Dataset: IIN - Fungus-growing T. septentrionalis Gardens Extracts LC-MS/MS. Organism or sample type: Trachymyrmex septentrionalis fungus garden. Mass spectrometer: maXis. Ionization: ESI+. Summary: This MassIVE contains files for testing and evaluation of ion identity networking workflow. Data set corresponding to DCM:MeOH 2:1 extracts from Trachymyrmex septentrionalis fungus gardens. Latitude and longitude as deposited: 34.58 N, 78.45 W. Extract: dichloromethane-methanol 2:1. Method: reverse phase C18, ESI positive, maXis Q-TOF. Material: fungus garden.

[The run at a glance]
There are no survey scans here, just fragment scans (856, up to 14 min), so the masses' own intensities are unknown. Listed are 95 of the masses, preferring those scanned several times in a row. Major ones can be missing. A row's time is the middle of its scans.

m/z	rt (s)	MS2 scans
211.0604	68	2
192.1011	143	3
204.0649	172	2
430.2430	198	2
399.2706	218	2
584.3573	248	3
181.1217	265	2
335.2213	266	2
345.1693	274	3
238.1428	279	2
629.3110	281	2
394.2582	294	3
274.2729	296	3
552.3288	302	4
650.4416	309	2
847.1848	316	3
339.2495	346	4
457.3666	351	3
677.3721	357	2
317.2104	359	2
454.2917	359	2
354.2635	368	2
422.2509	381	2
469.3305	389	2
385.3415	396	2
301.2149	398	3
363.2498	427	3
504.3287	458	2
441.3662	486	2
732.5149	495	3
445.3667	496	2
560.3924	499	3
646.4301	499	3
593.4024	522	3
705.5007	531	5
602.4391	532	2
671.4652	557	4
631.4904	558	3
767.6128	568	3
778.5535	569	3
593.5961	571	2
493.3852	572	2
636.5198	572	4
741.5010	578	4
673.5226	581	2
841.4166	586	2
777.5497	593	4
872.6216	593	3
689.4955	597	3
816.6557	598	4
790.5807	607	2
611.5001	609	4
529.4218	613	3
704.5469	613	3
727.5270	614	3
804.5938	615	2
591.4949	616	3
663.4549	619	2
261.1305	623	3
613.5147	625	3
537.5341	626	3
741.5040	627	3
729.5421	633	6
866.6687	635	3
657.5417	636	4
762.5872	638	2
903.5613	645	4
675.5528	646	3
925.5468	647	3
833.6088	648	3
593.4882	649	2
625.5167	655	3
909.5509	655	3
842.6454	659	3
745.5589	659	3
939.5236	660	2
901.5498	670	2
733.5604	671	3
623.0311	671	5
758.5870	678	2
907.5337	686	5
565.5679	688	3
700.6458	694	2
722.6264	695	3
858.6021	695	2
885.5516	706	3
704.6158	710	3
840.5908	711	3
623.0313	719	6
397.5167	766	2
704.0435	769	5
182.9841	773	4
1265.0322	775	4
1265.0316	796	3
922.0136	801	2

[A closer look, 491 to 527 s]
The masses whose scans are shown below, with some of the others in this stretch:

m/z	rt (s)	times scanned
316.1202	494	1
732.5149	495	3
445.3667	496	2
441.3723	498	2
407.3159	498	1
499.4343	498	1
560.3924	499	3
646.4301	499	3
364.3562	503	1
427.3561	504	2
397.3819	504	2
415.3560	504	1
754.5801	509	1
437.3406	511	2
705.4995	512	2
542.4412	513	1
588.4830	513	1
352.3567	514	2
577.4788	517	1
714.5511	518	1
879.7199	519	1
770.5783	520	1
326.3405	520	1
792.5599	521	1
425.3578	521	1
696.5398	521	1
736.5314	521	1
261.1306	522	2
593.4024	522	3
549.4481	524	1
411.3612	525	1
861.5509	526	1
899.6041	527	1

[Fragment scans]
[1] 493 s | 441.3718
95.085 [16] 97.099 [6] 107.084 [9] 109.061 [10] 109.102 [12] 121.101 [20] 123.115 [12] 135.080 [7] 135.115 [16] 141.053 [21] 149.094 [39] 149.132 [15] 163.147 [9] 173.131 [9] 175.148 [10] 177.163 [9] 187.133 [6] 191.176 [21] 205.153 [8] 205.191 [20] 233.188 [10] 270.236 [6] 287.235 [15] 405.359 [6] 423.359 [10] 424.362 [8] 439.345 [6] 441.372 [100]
The ion is C30H49O2+.

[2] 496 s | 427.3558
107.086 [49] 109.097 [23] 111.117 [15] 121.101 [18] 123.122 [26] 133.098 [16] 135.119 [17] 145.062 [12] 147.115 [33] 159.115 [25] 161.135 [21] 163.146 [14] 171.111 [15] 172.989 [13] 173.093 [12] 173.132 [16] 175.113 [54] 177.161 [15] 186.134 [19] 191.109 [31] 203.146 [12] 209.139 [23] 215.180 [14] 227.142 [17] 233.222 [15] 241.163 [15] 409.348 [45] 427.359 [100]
The ion is C29H47O2+. Much of the strong signal is not assigned to this ion.

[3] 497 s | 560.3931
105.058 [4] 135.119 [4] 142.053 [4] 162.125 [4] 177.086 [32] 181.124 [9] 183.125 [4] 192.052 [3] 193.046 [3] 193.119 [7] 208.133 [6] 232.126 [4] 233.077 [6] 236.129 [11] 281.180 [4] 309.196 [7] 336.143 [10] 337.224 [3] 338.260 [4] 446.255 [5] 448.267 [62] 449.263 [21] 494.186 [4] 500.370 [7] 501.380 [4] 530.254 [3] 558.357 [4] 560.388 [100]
The ion is C31H55NNaO6+. Confidence 0.91. Class: Fatty Acyls. A better scan would help confirm this.
Peak formulas, by exact mass: 560.388: C31H55NNaO6+ precursor; 500.370: C29H51NNaO4+ (C2H4O2 lost); 448.267: C23H39NNaO6+; 336.143: C15H23NNaO6+; 236.129: C13H18NO3+; 233.077: C11H14NaO4+; 208.133: C12H18NO2+; 193.119: C10H18NaO2+; 193.046: C8H10NaO4+; 192.052: C6H10NO6+; 181.124: C11H17O2+; 162.125: C9H17NNa+

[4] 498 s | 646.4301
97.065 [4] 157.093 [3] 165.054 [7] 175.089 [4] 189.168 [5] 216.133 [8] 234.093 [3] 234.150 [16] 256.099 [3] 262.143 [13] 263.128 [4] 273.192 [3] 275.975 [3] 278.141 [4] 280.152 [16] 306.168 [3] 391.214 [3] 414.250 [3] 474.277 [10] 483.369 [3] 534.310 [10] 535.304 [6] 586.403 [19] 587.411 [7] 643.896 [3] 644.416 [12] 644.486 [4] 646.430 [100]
Tentative composition C35H61NNaO8+. A better scan would help confirm this. Confidence 0.73.
Peak formulas, by exact mass: 646.430: C35H61NNaO8+ precursor; 586.403: C33H57NNaO6+ (C2H4O2 lost); 391.214: C22H31O6+; 278.141: C15H20NO4+; 263.128: C15H19O4+; 234.150: C14H20NO2+; 165.054: C9H9O3+; 97.065: C6H9O+

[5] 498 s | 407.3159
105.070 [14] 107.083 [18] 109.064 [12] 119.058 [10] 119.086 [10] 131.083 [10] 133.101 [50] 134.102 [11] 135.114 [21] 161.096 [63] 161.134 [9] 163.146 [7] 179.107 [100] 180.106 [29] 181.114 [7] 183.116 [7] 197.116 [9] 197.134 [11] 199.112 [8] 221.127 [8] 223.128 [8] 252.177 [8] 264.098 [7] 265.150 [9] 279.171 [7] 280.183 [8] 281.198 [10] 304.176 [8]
Tentative composition C25H43O4+. Confidence 0.70.
Peak formulas, by exact mass: 199.112: C14H15O+; 197.134: C15H17+; 197.116: C11H17O3+; 183.116: C14H15+; 179.107: C11H15O2+; 161.096: C11H13O+; 133.101: C10H13+; 119.086: C9H11+; 109.064: C7H9O+; 105.070: C8H9+

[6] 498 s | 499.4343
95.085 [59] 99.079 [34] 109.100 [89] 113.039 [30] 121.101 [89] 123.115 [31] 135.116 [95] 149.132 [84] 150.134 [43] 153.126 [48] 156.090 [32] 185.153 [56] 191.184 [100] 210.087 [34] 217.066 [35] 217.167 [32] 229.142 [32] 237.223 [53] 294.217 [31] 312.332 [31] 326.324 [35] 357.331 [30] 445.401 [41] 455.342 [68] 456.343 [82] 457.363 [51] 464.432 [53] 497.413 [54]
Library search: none. Formula: undetermined. Losses from the precursor: 3 H2O to 445.401. Small ions: 121.101 C9H13+, 113.039 C9H5+.

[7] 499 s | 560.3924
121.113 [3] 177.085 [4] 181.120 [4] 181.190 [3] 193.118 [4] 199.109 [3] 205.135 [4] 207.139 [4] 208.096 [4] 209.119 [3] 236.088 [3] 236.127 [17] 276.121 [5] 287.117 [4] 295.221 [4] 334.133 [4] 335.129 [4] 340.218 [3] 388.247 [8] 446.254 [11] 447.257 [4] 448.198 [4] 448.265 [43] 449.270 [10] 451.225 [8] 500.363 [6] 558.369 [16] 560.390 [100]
The ion is C31H55NNaO6+. Confidence 0.93. Class: Fatty Acyls. A better scan would help confirm this.
Peak formulas, by exact mass: 560.390: C31H55NNaO6+ precursor; 448.265: C23H39NNaO6+; 446.254: C23H37NNaO6+; 388.247: C21H35NNaO4+; 236.088: C10H15NNaO4+; 208.096: C11H14NO3+; 207.139: C13H19O2+; 199.109: C12H16NaO+; 193.118: C10H18NaO2+; 181.120: C9H18NaO2+

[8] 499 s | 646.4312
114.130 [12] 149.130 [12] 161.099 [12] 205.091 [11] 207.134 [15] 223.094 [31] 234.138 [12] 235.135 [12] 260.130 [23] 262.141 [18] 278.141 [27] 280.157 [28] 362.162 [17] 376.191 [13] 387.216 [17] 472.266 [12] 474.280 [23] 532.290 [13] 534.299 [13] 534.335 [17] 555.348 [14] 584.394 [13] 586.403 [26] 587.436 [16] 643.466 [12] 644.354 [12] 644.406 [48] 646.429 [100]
Tentative composition C35H61NNaO8+. A better scan would help confirm this. Confidence 0.72.
Peak formulas, by exact mass: 646.429: C35H61NNaO8+ precursor; 586.403: C33H57NNaO6+ (C2H4O2 lost); 534.335: C28H49NNaO7+; 534.299: C27H45NNaO8+; 532.290: C27H43NNaO8+; 474.280: C25H41NNaO6+; 472.266: C25H39NNaO6+; 387.216: C21H32NaO5+; 376.191: C15H31NNaO8+; 260.130: C15H18NO3+; 223.094: C10H16NaO4+; 207.134: C11H20NaO2+

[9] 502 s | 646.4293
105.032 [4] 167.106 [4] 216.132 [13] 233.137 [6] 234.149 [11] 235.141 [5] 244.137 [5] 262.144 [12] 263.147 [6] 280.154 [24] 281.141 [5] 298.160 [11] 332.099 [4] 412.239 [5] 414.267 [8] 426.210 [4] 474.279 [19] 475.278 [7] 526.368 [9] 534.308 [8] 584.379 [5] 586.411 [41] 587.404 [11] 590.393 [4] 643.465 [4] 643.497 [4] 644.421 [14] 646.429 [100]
C35H61NNaO8+; most likely C35H61NO8 as [M+Na]+. No structure assigned. A better scan would help confirm this. Confidence 0.70.
Peak formulas, by exact mass: 646.429: C35H61NNaO8+ precursor; 534.308: C27H45NNaO8+; 474.279: C25H41NNaO6+; 280.154: C15H22NO4+; 263.147: C12H23O6+; 262.144: C15H20NO3+; 234.149: C14H20NO2+; 233.137: C11H21O5+; 167.106: C10H15O2+; 105.032: C5H6NaO+

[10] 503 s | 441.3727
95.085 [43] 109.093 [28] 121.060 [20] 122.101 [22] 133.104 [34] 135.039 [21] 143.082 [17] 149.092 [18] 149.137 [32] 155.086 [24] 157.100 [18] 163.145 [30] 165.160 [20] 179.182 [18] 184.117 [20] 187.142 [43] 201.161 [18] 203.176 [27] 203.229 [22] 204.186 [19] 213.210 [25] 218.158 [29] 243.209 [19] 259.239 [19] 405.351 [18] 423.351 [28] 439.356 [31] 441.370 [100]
Tentative composition C30H49O2+. Much of the strong signal is not assigned to this ion.

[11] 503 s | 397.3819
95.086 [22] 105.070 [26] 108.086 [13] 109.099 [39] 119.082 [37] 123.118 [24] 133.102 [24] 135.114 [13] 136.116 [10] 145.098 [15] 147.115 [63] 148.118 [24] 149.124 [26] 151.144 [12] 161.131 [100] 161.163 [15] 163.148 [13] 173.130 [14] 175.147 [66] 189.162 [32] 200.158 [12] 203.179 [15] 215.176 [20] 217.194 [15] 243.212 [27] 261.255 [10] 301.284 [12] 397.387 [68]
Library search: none. Formula: undetermined. Small ions: 163.148 C12H19+, 133.102 C10H13+, 105.070 C8H9+, 95.086 C7H11+.

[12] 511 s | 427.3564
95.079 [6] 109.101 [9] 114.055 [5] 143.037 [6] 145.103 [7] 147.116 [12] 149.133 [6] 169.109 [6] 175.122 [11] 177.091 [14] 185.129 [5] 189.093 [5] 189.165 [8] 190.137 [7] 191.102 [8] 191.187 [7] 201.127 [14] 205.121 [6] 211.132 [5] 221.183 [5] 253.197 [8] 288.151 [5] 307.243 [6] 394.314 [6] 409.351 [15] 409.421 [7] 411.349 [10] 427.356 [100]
Tentative composition C29H47O2+.

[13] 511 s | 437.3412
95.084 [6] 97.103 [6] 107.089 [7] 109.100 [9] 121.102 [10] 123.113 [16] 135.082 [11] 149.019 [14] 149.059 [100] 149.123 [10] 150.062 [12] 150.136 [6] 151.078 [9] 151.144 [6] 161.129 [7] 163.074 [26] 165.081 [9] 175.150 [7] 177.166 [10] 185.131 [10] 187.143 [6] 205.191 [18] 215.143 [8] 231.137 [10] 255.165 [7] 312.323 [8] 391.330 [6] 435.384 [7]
Tentative composition C30H45O2+. Confidence 0.81.
Peak formulas, by exact mass: 231.137: C15H19O2+; 215.143: C15H19O+; 185.131: C14H17+; 163.074: C10H11O2+; 149.059: C9H9O2+; 135.082: C9H11O+; 121.102: C9H13+; 109.100: C8H13+; 95.084: C7H11+

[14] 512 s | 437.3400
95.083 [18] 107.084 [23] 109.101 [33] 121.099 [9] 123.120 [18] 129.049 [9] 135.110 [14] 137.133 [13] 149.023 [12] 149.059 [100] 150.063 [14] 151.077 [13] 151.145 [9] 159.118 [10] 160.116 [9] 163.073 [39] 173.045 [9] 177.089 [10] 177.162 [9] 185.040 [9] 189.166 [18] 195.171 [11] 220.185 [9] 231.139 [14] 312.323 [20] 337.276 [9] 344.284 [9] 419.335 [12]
Tentative composition C30H45O2+. Much of the strong signal is not assigned to this ion.

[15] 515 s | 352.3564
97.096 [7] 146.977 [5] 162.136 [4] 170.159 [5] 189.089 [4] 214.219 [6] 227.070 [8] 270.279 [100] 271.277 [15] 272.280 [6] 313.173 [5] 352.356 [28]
Tentatively N-cyclohexylheptadecanamide, CCCCCCCCCCCCCCCCC(=O)NC1CCCCC1 or a related isomer (C23H45NO, [M+H]+). A better scan would help confirm this. Confidence 0.50.
Possible structures for C23H45NO [M+H]+ (probability): 31% N-cyclohexylheptadecanamide, CCCCCCCCCCCCCCCCC(=O)NC1CCCCC1; 4% CCCCCCCCCCCCCCCC(=O)N(C)C1CCCCC1 (in silico); 65% other
Peak formulas, by exact mass: 352.356: C23H46NO+ precursor; 270.279: C17H36NO+ (C6H10 lost)

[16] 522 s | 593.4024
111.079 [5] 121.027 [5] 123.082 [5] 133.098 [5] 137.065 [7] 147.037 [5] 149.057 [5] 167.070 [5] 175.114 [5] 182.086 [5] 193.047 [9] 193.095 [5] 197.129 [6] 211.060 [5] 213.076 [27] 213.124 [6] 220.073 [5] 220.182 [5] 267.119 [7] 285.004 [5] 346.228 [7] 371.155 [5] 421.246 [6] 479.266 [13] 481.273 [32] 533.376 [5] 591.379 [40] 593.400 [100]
The ion is C32H58NaO8+. A better scan would help confirm this. Confidence 0.90.
Peak formulas, by exact mass: 593.400: C32H58NaO8+ precursor; 533.376: C30H54NaO6+ (C2H4O2 lost); 481.273: C24H42NaO8+; 267.119: C12H20NaO5+; 213.124: C13H18NaO+; 213.076: C10H13O5+; 211.060: C10H11O5+; 193.047: C8H10NaO4+; 167.070: C9H11O3+; 149.057: C7H10NaO2+; 121.027: C7H5O2+; 111.079: C5H12NaO+

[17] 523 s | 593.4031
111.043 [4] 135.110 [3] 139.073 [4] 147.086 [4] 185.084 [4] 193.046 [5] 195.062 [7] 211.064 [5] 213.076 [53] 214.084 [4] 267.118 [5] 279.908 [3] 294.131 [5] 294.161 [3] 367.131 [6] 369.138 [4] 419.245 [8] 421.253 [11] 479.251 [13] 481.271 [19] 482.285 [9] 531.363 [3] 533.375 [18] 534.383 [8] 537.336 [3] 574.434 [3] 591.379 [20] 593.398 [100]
Tentative composition C32H58NaO8+. A better scan would help confirm this.

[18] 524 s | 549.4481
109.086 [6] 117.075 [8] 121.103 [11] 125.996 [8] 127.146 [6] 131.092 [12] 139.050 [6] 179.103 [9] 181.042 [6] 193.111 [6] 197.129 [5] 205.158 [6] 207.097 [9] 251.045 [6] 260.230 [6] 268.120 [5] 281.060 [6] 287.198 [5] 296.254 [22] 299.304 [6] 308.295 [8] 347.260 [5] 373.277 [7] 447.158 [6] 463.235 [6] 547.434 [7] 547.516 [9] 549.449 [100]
The ion is C32H62NaO5+. This ion alone may not settle the call.

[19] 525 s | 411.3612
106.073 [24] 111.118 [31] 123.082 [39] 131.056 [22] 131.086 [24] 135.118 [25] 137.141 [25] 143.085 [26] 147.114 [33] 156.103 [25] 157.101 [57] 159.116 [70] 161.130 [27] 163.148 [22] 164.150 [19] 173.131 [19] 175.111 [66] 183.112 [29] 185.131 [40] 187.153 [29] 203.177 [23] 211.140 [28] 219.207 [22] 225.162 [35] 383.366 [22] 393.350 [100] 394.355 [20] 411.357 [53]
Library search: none. Formula: undetermined. Losses from the precursor: H2O to 393.350, CO to 383.366. Small ions: 163.148 C12H19+, 156.103 C8H14NO2+, 135.118 C10H15+, 131.086 C10H11+, 111.118 C8H15+.

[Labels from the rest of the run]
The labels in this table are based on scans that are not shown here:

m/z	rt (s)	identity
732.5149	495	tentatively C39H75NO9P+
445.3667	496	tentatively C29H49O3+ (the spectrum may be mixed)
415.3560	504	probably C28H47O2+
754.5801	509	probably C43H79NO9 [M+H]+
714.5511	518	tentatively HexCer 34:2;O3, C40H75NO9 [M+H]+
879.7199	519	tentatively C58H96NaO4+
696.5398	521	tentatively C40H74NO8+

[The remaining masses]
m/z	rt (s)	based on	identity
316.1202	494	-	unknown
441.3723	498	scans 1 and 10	probably C30H49O2+
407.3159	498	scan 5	tentatively C25H43O4+
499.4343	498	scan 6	unknown
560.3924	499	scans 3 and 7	probably C31H55NNaO6+
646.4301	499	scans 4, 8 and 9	probably C35H61NO8 [M+Na]+
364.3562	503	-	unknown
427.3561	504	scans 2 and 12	probably C29H47O2+ (the spectrum may be mixed)
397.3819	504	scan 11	unknown
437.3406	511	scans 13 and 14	tentatively C30H45O2+
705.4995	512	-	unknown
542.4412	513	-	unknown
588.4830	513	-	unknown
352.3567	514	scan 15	tentatively N-cyclohexylheptadecanamide or an isomer, C23H45NO [M+H]+
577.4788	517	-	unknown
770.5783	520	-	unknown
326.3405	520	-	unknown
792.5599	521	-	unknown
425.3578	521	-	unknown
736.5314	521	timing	probably [M+Na]+ of the molecule that gives 714.5511 (tentatively HexCer 34:2;O3)
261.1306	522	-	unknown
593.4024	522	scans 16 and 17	probably C32H58NaO8+
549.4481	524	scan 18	probably C32H62NaO5+
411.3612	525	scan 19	unknown
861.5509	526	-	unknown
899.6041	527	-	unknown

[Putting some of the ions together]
- At 518 s, 2 masses probably come from one molecule, tentatively HexCer 34:2;O3 (C40H75NO9): 714.5511 [M+H]+ and 736.5314 [M+Na]+.